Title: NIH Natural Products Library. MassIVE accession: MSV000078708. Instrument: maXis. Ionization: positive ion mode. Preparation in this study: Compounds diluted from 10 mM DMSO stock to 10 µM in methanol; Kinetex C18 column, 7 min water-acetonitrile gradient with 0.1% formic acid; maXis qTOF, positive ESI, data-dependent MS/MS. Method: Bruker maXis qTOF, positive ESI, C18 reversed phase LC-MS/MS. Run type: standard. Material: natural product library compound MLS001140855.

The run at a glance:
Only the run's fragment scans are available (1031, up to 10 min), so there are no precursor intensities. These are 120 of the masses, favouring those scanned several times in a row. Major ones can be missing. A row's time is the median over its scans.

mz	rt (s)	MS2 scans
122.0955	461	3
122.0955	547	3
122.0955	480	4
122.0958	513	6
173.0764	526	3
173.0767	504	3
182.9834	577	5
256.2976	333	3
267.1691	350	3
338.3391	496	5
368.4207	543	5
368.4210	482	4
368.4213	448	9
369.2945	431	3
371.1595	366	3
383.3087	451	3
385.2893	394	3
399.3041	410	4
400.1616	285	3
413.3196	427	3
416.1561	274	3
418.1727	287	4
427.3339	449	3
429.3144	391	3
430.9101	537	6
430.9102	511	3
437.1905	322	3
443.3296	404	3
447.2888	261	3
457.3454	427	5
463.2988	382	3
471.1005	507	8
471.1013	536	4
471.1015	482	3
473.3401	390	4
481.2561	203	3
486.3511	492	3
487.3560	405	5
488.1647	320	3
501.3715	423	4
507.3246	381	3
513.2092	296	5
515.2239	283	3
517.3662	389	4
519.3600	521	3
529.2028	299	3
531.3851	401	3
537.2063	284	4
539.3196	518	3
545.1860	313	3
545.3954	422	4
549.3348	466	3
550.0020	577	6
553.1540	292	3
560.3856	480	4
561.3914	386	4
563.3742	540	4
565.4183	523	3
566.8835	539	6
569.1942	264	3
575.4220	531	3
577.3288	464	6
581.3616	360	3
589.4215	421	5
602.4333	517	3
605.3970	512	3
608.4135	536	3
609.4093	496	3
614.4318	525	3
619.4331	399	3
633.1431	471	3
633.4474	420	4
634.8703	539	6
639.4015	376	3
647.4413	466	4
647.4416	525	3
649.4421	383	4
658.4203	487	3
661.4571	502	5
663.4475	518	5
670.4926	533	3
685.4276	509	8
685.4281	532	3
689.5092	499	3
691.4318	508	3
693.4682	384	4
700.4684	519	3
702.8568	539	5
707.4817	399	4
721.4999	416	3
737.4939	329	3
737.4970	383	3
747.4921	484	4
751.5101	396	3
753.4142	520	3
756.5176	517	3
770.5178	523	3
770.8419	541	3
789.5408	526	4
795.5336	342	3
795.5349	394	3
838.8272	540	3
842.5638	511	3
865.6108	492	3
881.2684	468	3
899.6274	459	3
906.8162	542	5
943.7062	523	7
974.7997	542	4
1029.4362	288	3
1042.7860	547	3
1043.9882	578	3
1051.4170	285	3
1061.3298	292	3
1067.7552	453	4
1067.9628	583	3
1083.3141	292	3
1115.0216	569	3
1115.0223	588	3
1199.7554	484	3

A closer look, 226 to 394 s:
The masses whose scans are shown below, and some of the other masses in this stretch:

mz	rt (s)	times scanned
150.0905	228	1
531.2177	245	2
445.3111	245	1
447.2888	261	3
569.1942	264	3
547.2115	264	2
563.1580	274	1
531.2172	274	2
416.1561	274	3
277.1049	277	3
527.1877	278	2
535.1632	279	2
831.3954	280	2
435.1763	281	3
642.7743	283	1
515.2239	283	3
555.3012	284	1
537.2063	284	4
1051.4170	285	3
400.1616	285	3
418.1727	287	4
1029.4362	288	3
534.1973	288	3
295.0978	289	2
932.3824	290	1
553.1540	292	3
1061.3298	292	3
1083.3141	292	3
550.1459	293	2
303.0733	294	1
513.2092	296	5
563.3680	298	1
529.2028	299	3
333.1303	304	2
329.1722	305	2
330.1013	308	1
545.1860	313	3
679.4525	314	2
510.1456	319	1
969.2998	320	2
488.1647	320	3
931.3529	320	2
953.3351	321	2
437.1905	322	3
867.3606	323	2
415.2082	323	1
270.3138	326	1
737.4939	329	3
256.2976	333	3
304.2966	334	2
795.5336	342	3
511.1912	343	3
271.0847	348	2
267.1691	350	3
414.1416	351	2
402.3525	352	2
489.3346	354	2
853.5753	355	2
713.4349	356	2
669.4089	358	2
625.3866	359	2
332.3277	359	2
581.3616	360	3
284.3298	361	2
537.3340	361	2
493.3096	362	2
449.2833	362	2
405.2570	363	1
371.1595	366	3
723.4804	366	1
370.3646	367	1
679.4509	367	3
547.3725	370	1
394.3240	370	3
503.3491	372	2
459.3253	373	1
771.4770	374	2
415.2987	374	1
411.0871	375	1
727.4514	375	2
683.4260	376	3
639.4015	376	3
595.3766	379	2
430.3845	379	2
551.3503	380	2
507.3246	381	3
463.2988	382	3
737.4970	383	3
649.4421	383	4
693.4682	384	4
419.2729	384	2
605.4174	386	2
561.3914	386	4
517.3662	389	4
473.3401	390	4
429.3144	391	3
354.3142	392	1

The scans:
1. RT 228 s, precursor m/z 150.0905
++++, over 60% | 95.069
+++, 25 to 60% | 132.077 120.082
Ion formula probably C9H12NO+. Some main peaks are unassigned, so the spectrum may be mixed.

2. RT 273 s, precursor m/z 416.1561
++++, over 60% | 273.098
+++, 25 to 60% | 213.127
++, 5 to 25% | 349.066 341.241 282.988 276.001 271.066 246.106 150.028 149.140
Ion formula probably C22H23N3NaO4+. This ion alone may not settle the call.
Fragment ions: 271.066 = C12H12N2NaO4+; 246.106 = C16H12N3+; 150.028 = C4H5N3NaO2+

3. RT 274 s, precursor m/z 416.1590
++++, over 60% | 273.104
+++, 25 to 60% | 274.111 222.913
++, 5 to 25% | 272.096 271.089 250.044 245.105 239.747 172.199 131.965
Ion formula probably C22H23N3NaO4+. This ion alone may not settle the call.
Fragment ions: 273.104 = C18H13N2O+; 271.089 = C18H11N2O+; 245.105 = C15H14N2Na+

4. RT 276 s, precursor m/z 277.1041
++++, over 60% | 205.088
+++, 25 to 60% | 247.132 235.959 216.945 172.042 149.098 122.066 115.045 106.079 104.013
Ion formula probably C15H17O5+. A better scan would help confirm this. Some main peaks are unassigned, so the spectrum may be mixed.

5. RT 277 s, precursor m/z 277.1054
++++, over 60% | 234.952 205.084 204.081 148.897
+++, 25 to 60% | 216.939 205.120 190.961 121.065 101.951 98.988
Ion formula probably C15H17O5+. A better scan would help confirm this. Some main peaks are unassigned, so the spectrum may be mixed.

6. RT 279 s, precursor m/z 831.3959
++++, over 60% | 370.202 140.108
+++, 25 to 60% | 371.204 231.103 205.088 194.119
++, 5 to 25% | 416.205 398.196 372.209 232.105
No confident match or formula.

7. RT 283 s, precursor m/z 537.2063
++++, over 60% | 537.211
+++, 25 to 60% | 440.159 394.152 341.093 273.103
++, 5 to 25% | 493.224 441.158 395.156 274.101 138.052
[M+Na]+ of C29H30N4O5; probably CC(C)C(NC(=O)C1Cc2c([nH]c3ccccc23)C2c3ccccc3C(=O)N12)C(=O)N1CCCC1C(=O)O or a near isomer.
Fragment ions: 537.211 = C29H30N4NaO5+ precursor; 493.224 = C28H30N4NaO3+ loss of CO2; 274.101 = C17H12N3O+

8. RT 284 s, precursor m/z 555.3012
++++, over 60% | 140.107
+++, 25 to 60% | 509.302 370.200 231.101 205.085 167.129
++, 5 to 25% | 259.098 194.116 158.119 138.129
Losses from the precursor: CH2O2 to 509.302. By mass alone: 138.129 C9H16N+.

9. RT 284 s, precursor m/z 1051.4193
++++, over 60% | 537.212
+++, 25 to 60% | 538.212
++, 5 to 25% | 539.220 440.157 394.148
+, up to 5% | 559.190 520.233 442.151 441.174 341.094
Comes out with scan 7, and the two masses fit one molecule, C29H30N4O5, as [M+Na]+ there and [2M+Na]+ here. That would make the ion C58H60N8NaO10+.

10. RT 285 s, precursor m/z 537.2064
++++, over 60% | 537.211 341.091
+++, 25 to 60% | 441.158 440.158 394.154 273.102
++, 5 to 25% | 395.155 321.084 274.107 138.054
[M+Na]+ of C29H30N4O5; probably CC(C)C(NC(=O)C1Cc2c([nH]c3ccccc23)C2c3ccccc3C(=O)N12)C(=O)N1CCCC1C(=O)O or a near isomer.

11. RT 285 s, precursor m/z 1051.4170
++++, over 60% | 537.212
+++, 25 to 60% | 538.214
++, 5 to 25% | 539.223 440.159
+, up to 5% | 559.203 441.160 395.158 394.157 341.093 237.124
Comes out with scan 7, and together they fit one molecule, C29H30N4O5, as [M+Na]+ there and [2M+Na]+ here. So this ion is probably C58H60N8NaO10+.

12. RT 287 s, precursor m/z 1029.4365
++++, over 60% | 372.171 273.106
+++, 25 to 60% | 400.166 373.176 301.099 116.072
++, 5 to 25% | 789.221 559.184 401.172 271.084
[2M+H]+ of C29H30N4O5; a weak lead is CC(C)C(NC(=O)C1Cc2c([nH]c3ccccc23)C2c3ccccc3C(=O)N12)C(=O)N1CCCC1C(=O)O or something close to it. This ion alone may not settle the call.
Fragment ions: 789.221 = C45H33N4O10+; 116.072 = C5H10NO2+

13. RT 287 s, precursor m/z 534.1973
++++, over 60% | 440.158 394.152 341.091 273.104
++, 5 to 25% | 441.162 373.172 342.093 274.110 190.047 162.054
Tentative formulas, best first: C26H32NO11+ 0.31.

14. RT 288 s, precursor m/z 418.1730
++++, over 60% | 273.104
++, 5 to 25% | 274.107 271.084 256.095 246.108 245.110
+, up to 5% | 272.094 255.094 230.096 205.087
Ion formula probably C24H24N3O4+. A better scan would help confirm this.
Fragment ions: 273.104 = C18H13N2O+; 256.095 = C15H14NO3+; 255.094 = C18H11N2+; 245.110 = C17H13N2+; 230.096 = C17H12N+
Structure candidates for C24H23N3O4 [M+H]+, most likely first: COc1cc(-c2nc(C(=O)NCC3CCCO3)cc3c2[nH]c2ccccc23)ccc1O, p=0.20; none of these, p=0.80

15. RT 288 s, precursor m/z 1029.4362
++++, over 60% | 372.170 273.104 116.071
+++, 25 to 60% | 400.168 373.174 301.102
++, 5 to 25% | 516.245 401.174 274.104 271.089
[2M+H]+ of C29H30N4O5; a weak lead is CC(C)C(NC(=O)C1Cc2c([nH]c3ccccc23)C2c3ccccc3C(=O)N12)C(=O)N1CCCC1C(=O)O or something close to it. This ion alone may not settle the call.
Fragment ions: 116.071 = C5H10NO2+

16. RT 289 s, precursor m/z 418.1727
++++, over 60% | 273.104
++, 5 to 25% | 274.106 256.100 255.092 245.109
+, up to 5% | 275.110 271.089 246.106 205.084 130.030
Ion formula probably C24H24N3O4+. A better scan would help confirm this.
Fragment ions: 273.104 = C18H13N2O+; 271.089 = C18H11N2O+; 255.092 = C18H11N2+; 245.109 = C17H13N2+

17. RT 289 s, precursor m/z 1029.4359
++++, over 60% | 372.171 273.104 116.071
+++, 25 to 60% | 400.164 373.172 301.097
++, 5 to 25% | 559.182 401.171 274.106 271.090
[2M+H]+ of C29H30N4O5; a weak lead is CC(C)C(NC(=O)C1Cc2c([nH]c3ccccc23)C2c3ccccc3C(=O)N12)C(=O)N1CCCC1C(=O)O or something close to it. This ion alone may not settle the call.
Fragment ions: 116.071 = C5H10NO2+

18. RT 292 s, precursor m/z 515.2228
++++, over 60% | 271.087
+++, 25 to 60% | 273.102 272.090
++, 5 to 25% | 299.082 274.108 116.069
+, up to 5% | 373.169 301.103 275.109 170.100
Elutes with scan 7, and together they fit one molecule, C29H30N4O5, as [M+Na]+ there and [M+H]+ here. [M+H]+ of C29H30N4O5: CC(C)C(NC(=O)C1Cc2c([nH]c3ccccc23)C2c3ccccc3C(=O)N12)C(=O)N1CCCC1C(=O)O, or an isomer much like it. Likely class: Carboxylic acids and derivatives.
Fragment ions: 299.082 = C19H11N2O2+; 271.087 = C18H11N2O+
Structure candidates for C29H30N4O5 [M+H]+, most likely first: CC(C)C(NC(=O)C1Cc2c([nH]c3ccccc23)C2c3ccccc3C(=O)N12)C(=O)N1CCCC1C(=O)O, p=0.49; none of these, p=0.51

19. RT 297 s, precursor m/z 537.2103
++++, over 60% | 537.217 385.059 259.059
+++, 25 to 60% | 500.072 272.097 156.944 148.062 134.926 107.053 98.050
Ion formula probably C29H30N4NaO5+. A better scan would help confirm this.

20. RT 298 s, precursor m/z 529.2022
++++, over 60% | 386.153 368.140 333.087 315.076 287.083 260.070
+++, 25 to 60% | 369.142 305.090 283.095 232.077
Ion formula probably C29H29N4O6+.
Fragment ions: 368.140 = C23H18N3O2+; 287.083 = C18H11N2O2+; 232.077 = C16H10NO+

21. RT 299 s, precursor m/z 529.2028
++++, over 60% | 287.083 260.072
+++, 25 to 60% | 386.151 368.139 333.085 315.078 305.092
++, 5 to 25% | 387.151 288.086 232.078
Ion formula probably C29H29N4O6+.
Fragment ions: 387.151 = C27H19N2O+; 368.139 = C23H18N3O2+; 315.078 = C19H11N2O3+; 260.072 = C17H10NO2+; 232.078 = C16H10NO+

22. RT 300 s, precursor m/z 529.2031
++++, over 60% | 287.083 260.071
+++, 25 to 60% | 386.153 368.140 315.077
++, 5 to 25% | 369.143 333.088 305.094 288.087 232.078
Ion formula probably C29H29N4O6+.
Fragment ions: 368.140 = C23H18N3O2+; 287.083 = C18H11N2O2+; 260.071 = C17H10NO2+; 232.078 = C16H10NO+

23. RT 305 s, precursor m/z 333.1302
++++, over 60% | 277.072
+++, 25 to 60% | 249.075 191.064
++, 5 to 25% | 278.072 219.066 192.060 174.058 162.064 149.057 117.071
No confident match or formula.

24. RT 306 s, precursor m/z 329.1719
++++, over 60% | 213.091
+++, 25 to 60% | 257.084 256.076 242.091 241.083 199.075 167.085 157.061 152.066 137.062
Ion formula probably C20H25O4+. Some main peaks are unassigned, so the spectrum may be mixed.

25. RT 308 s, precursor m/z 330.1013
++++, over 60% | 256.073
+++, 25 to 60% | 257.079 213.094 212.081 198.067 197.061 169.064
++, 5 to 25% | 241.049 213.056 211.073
Tentative formulas, best first: C17H14F2N3O2+ 0.80. If right, neutral C17H13F2N3O2, [M+H]+. Under C17H14F2N3O2+: assigned ions: 241.049 C15H7F2O+, 212.081 C12H10N3O+, 197.061 C13H9O2+, 169.064 C12H9O+.

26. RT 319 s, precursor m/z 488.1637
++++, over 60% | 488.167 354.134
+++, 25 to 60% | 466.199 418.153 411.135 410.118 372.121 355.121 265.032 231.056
Losses from the precursor: C6H6 to 410.118.

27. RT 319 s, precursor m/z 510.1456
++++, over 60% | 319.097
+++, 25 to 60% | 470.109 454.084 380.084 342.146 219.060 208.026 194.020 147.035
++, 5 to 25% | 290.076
Losses from the precursor: C4H8 to 454.084.

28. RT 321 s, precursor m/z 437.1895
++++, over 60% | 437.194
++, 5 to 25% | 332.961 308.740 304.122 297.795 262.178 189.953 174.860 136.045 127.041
Ion formula probably C24H30NaO6+. A better scan would help confirm this.

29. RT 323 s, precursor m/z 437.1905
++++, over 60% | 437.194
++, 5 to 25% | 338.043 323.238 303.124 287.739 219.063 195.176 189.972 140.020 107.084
Ion formula probably C24H30NaO6+. A better scan would help confirm this.

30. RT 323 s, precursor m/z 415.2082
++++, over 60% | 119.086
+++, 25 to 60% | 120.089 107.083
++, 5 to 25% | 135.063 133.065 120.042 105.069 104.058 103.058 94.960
[M+Na]+ of C22H32O6; best candidate, uncertain: CC(=O)OC1(C)C(OC(=O)C2(C)OC2C)CCC2(C)CC(=O)C(=C(C)C)CC21.
Fragment ions: 119.086 = C9H11+
Structure candidates for C22H32O6 [M+Na]+, most likely first: CC(=O)OC1(C)C(OC(=O)C2(C)OC2C)CCC2(C)CC(=O)C(=C(C)C)CC21, p=0.52; none of these, p=0.48

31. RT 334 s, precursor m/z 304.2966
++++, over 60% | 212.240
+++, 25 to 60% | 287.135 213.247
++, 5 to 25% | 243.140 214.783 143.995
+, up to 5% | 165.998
Ion formula C21H38N+; adduct and structure open. Likely class: Benzene and substituted derivatives. A better scan would help confirm this.
Fragment ions: 212.240 = C14H30N+ loss of C7H8

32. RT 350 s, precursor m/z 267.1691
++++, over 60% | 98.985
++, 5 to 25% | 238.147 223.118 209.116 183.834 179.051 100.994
Ion formula C12H28O4P+; adduct and structure open. Likely class: Organic phosphoric acids and derivatives. A better scan would help confirm this.
Fragment ions: 98.985 = H4O4P+
Structure candidates for C12H27O4P [M+H]+, most likely first: Tributyl phosphate, CCCCOP(=O)(OCCCC)OCCCC, p=0.31; Triisobutyl phosphate, CC(C)COP(=O)(OCC(C)C)OCC(C)C, p=0.04; none of these, p=0.65

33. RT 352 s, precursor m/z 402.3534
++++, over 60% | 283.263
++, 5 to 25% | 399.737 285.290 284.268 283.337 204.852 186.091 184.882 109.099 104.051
Ion formula probably C23H48NO4+. A better scan would help confirm this.
Fragment ions: 283.337 = C20H43+; 283.263 = C18H35O2+; 104.051 = C7H6N+

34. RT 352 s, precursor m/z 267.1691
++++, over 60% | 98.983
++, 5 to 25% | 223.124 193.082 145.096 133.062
Ion formula C12H28O4P+; adduct and structure open. A better scan would help confirm this.
Fragment ions: 98.983 = H4O4P+
Structure candidates for C12H27O4P [M+H]+, most likely first: Triisobutyl phosphate, CC(C)COP(=O)(OCC(C)C)OCC(C)C, p=0.08; Tributyl phosphate, CCCCOP(=O)(OCCCC)OCCCC, p=0.04; none of these, p=0.88

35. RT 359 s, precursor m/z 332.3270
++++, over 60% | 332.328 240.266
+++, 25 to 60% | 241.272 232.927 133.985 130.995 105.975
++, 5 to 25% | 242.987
Ion formula C23H42N+; adduct and structure open. A better scan would help confirm this. Some main peaks are unassigned, so the spectrum may be mixed.

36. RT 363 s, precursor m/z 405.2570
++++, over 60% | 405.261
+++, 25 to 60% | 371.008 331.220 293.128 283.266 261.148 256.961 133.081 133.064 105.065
By mass alone: 105.065 C3H9N2O2+.

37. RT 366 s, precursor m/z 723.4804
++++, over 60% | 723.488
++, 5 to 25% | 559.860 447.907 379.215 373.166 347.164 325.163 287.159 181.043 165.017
Tentative formulas, best first: C37H72O11P+ 0.10.

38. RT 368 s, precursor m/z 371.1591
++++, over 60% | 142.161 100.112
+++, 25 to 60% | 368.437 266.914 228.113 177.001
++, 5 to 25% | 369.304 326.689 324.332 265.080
By mass alone: 142.161 C9H20N+, 100.112 C6H14N+.

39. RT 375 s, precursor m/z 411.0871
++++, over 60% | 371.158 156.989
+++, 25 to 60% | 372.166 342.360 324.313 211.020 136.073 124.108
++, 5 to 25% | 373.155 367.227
Ion formula probably C23H17ClN2NaO2+. This ion alone may not settle the call. Some main peaks are unassigned, so the spectrum may be mixed.

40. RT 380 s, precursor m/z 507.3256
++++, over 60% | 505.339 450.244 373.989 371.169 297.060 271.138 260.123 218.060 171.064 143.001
Ion formula probably C29H47O7+. A better scan would help confirm this. Some main peaks are unassigned, so the spectrum may be mixed.

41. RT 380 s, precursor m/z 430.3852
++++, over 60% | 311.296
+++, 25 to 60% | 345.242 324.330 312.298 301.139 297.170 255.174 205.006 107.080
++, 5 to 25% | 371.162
Ion formula probably C25H52NO4+. A better scan would help confirm this. Some main peaks are unassigned, so the spectrum may be mixed.

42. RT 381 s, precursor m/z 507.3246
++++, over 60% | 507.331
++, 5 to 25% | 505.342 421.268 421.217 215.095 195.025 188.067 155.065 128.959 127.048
Ion formula probably C29H47O7+. A better scan would help confirm this.

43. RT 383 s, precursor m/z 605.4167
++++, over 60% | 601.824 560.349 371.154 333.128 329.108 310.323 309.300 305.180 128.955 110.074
Ion formula probably C30H62NaO10+. This ion alone may not settle the call. Some main peaks are unassigned, so the spectrum may be mixed.

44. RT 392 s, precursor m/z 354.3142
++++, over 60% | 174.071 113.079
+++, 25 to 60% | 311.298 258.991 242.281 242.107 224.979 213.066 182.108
Ion formula probably C23H41NNa+. This ion alone may not settle the call. Some main peaks are unassigned, so the spectrum may be mixed.

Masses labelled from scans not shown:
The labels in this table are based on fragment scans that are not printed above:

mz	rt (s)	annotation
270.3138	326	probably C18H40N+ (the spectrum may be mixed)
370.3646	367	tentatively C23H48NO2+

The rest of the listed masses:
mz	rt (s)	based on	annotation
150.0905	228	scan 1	tentatively C9H12NO+ (the spectrum may be mixed)
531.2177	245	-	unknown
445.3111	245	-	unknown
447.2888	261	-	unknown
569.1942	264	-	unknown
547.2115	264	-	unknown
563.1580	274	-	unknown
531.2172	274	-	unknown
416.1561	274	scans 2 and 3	tentatively C22H23N3NaO4+
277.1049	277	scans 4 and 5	tentatively C15H17O5+ (the spectrum may be mixed)
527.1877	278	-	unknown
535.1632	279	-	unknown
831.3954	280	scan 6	unknown
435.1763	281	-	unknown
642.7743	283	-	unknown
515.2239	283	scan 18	CC(C)C(NC(=O)C1Cc2c([nH]c3ccccc23)C2c3ccccc3C(=O)N12)C(=O)N1CCCC1C(=O)O or an isomer, C29H30N4O5 [M+H]+
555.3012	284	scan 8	unknown
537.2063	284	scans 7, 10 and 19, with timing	probably [M+Na]+ of the molecule that gives 515.2239 (C29H30N4O5)
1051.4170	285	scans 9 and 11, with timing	probably [2M+Na]+ of the molecule that gives 515.2239 (C29H30N4O5)
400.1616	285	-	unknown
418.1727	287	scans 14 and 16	tentatively C24H24N3O4+
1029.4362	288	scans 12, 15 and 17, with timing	probably [2M+H]+ of the molecule that gives 515.2239 (C29H30N4O5)
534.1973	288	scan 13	unknown
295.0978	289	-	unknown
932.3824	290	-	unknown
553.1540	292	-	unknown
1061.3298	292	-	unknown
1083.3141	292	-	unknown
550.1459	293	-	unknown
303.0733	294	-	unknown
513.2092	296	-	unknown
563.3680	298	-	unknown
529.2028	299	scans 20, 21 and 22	tentatively C29H29N4O6+
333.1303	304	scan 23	unknown
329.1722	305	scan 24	tentatively C20H25O4+ (the spectrum may be mixed)
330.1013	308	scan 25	unknown
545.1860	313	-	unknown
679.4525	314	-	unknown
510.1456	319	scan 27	unknown
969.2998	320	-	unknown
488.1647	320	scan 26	unknown
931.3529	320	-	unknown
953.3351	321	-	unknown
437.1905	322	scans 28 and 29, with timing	tentatively C24H30NaO6+, though it may just be [M+2Na-H]+ of the molecule that gives 415.2082 (C22H32O6)
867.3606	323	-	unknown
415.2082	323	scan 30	tentatively CC(=O)OC1(C)C(OC(=O)C2(C)OC2C)CCC2(C)CC(=O)C(=C(C)C)CC21, C22H32O6 [M+Na]+
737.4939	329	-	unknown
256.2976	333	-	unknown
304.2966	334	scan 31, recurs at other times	probably C21H38N+ (perhaps background, or a peak's tail)
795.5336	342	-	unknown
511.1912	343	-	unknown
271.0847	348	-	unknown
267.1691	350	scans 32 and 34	probably C12H28O4P+
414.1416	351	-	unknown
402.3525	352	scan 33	tentatively C23H48NO4+
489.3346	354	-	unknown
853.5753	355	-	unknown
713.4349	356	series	likely a PEG-type polymer or detergent, in a series with steps of C2H4O
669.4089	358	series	likely a PEG-type polymer or detergent, in a series with steps of C2H4O
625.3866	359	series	likely a PEG-type polymer or detergent, in a series with steps of C2H4O
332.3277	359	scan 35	probably C23H42N+ (the spectrum may be mixed)
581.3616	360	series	likely a PEG-type polymer or detergent, in a series with steps of C2H4O
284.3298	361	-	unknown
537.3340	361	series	likely a PEG-type polymer or detergent, in a series with steps of C2H4O
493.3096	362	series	likely a PEG-type polymer or detergent, in a series with steps of C2H4O
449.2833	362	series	likely a PEG-type polymer or detergent, in a series with steps of C2H4O
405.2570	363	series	likely a PEG-type polymer or detergent, in a series with steps of C2H4O
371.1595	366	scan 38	unknown
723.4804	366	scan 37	unknown
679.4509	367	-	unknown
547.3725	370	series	likely a PEG-type polymer or detergent, in a series with steps of C2H4O
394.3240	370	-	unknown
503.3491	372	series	likely a PEG-type polymer or detergent, in a series with steps of C2H4O
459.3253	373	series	likely a PEG-type polymer or detergent, in a series with steps of C2H4O
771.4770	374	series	likely a PEG-type polymer or detergent, in a series with steps of C2H4O
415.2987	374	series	likely a PEG-type polymer or detergent, in a series with steps of C2H4O
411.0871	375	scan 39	tentatively C23H17ClN2NaO2+ (the spectrum may be mixed)
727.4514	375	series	likely a PEG-type polymer or detergent, in a series with steps of C2H4O
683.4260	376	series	likely a PEG-type polymer or detergent, in a series with steps of C2H4O
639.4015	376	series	likely a PEG-type polymer or detergent, in a series with steps of C2H4O
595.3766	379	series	likely a PEG-type polymer or detergent, in a series with steps of C2H4O
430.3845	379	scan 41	tentatively C25H52NO4+ (the spectrum may be mixed)
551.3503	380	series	likely a PEG-type polymer or detergent, in a series with steps of C2H4O
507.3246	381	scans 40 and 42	tentatively C29H47O7+ (the spectrum may be mixed), in a PEG-type series, so probably a contaminant
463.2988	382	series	likely a PEG-type polymer or detergent, in a series with steps of C2H4O
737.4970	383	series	likely a PEG-type polymer or detergent, in a series with steps of C2H4O
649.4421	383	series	likely a PEG-type polymer or detergent, in a series with steps of C2H4O
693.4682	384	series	likely a PEG-type polymer or detergent, in a series with steps of C2H4O
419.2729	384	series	likely a PEG-type polymer or detergent, in a series with steps of C2H4O
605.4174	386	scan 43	tentatively C30H62NaO10+ (the spectrum may be mixed), in a PEG-type series, so probably a contaminant
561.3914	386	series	likely a PEG-type polymer or detergent, in a series with steps of C2H4O
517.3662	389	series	likely a PEG-type polymer or detergent, in a series with steps of C2H4O
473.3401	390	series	likely a PEG-type polymer or detergent, in a series with steps of C2H4O
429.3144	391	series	likely a PEG-type polymer or detergent, in a series with steps of C2H4O
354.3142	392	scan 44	tentatively C23H41NNa+ (the spectrum may be mixed)

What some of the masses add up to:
- At 283 s, 4 masses probably come from one molecule, CC(C)C(NC(=O)C1Cc2c([nH]c3ccccc23)C2c3ccccc3C(=O)N12)C(=O)N1CCCC1C(=O)O or an isomer (C29H30N4O5): 515.2239 [M+H]+, 537.2063 [M+Na]+, 1029.4362 [2M+H]+ and 1051.4170 [2M+Na]+.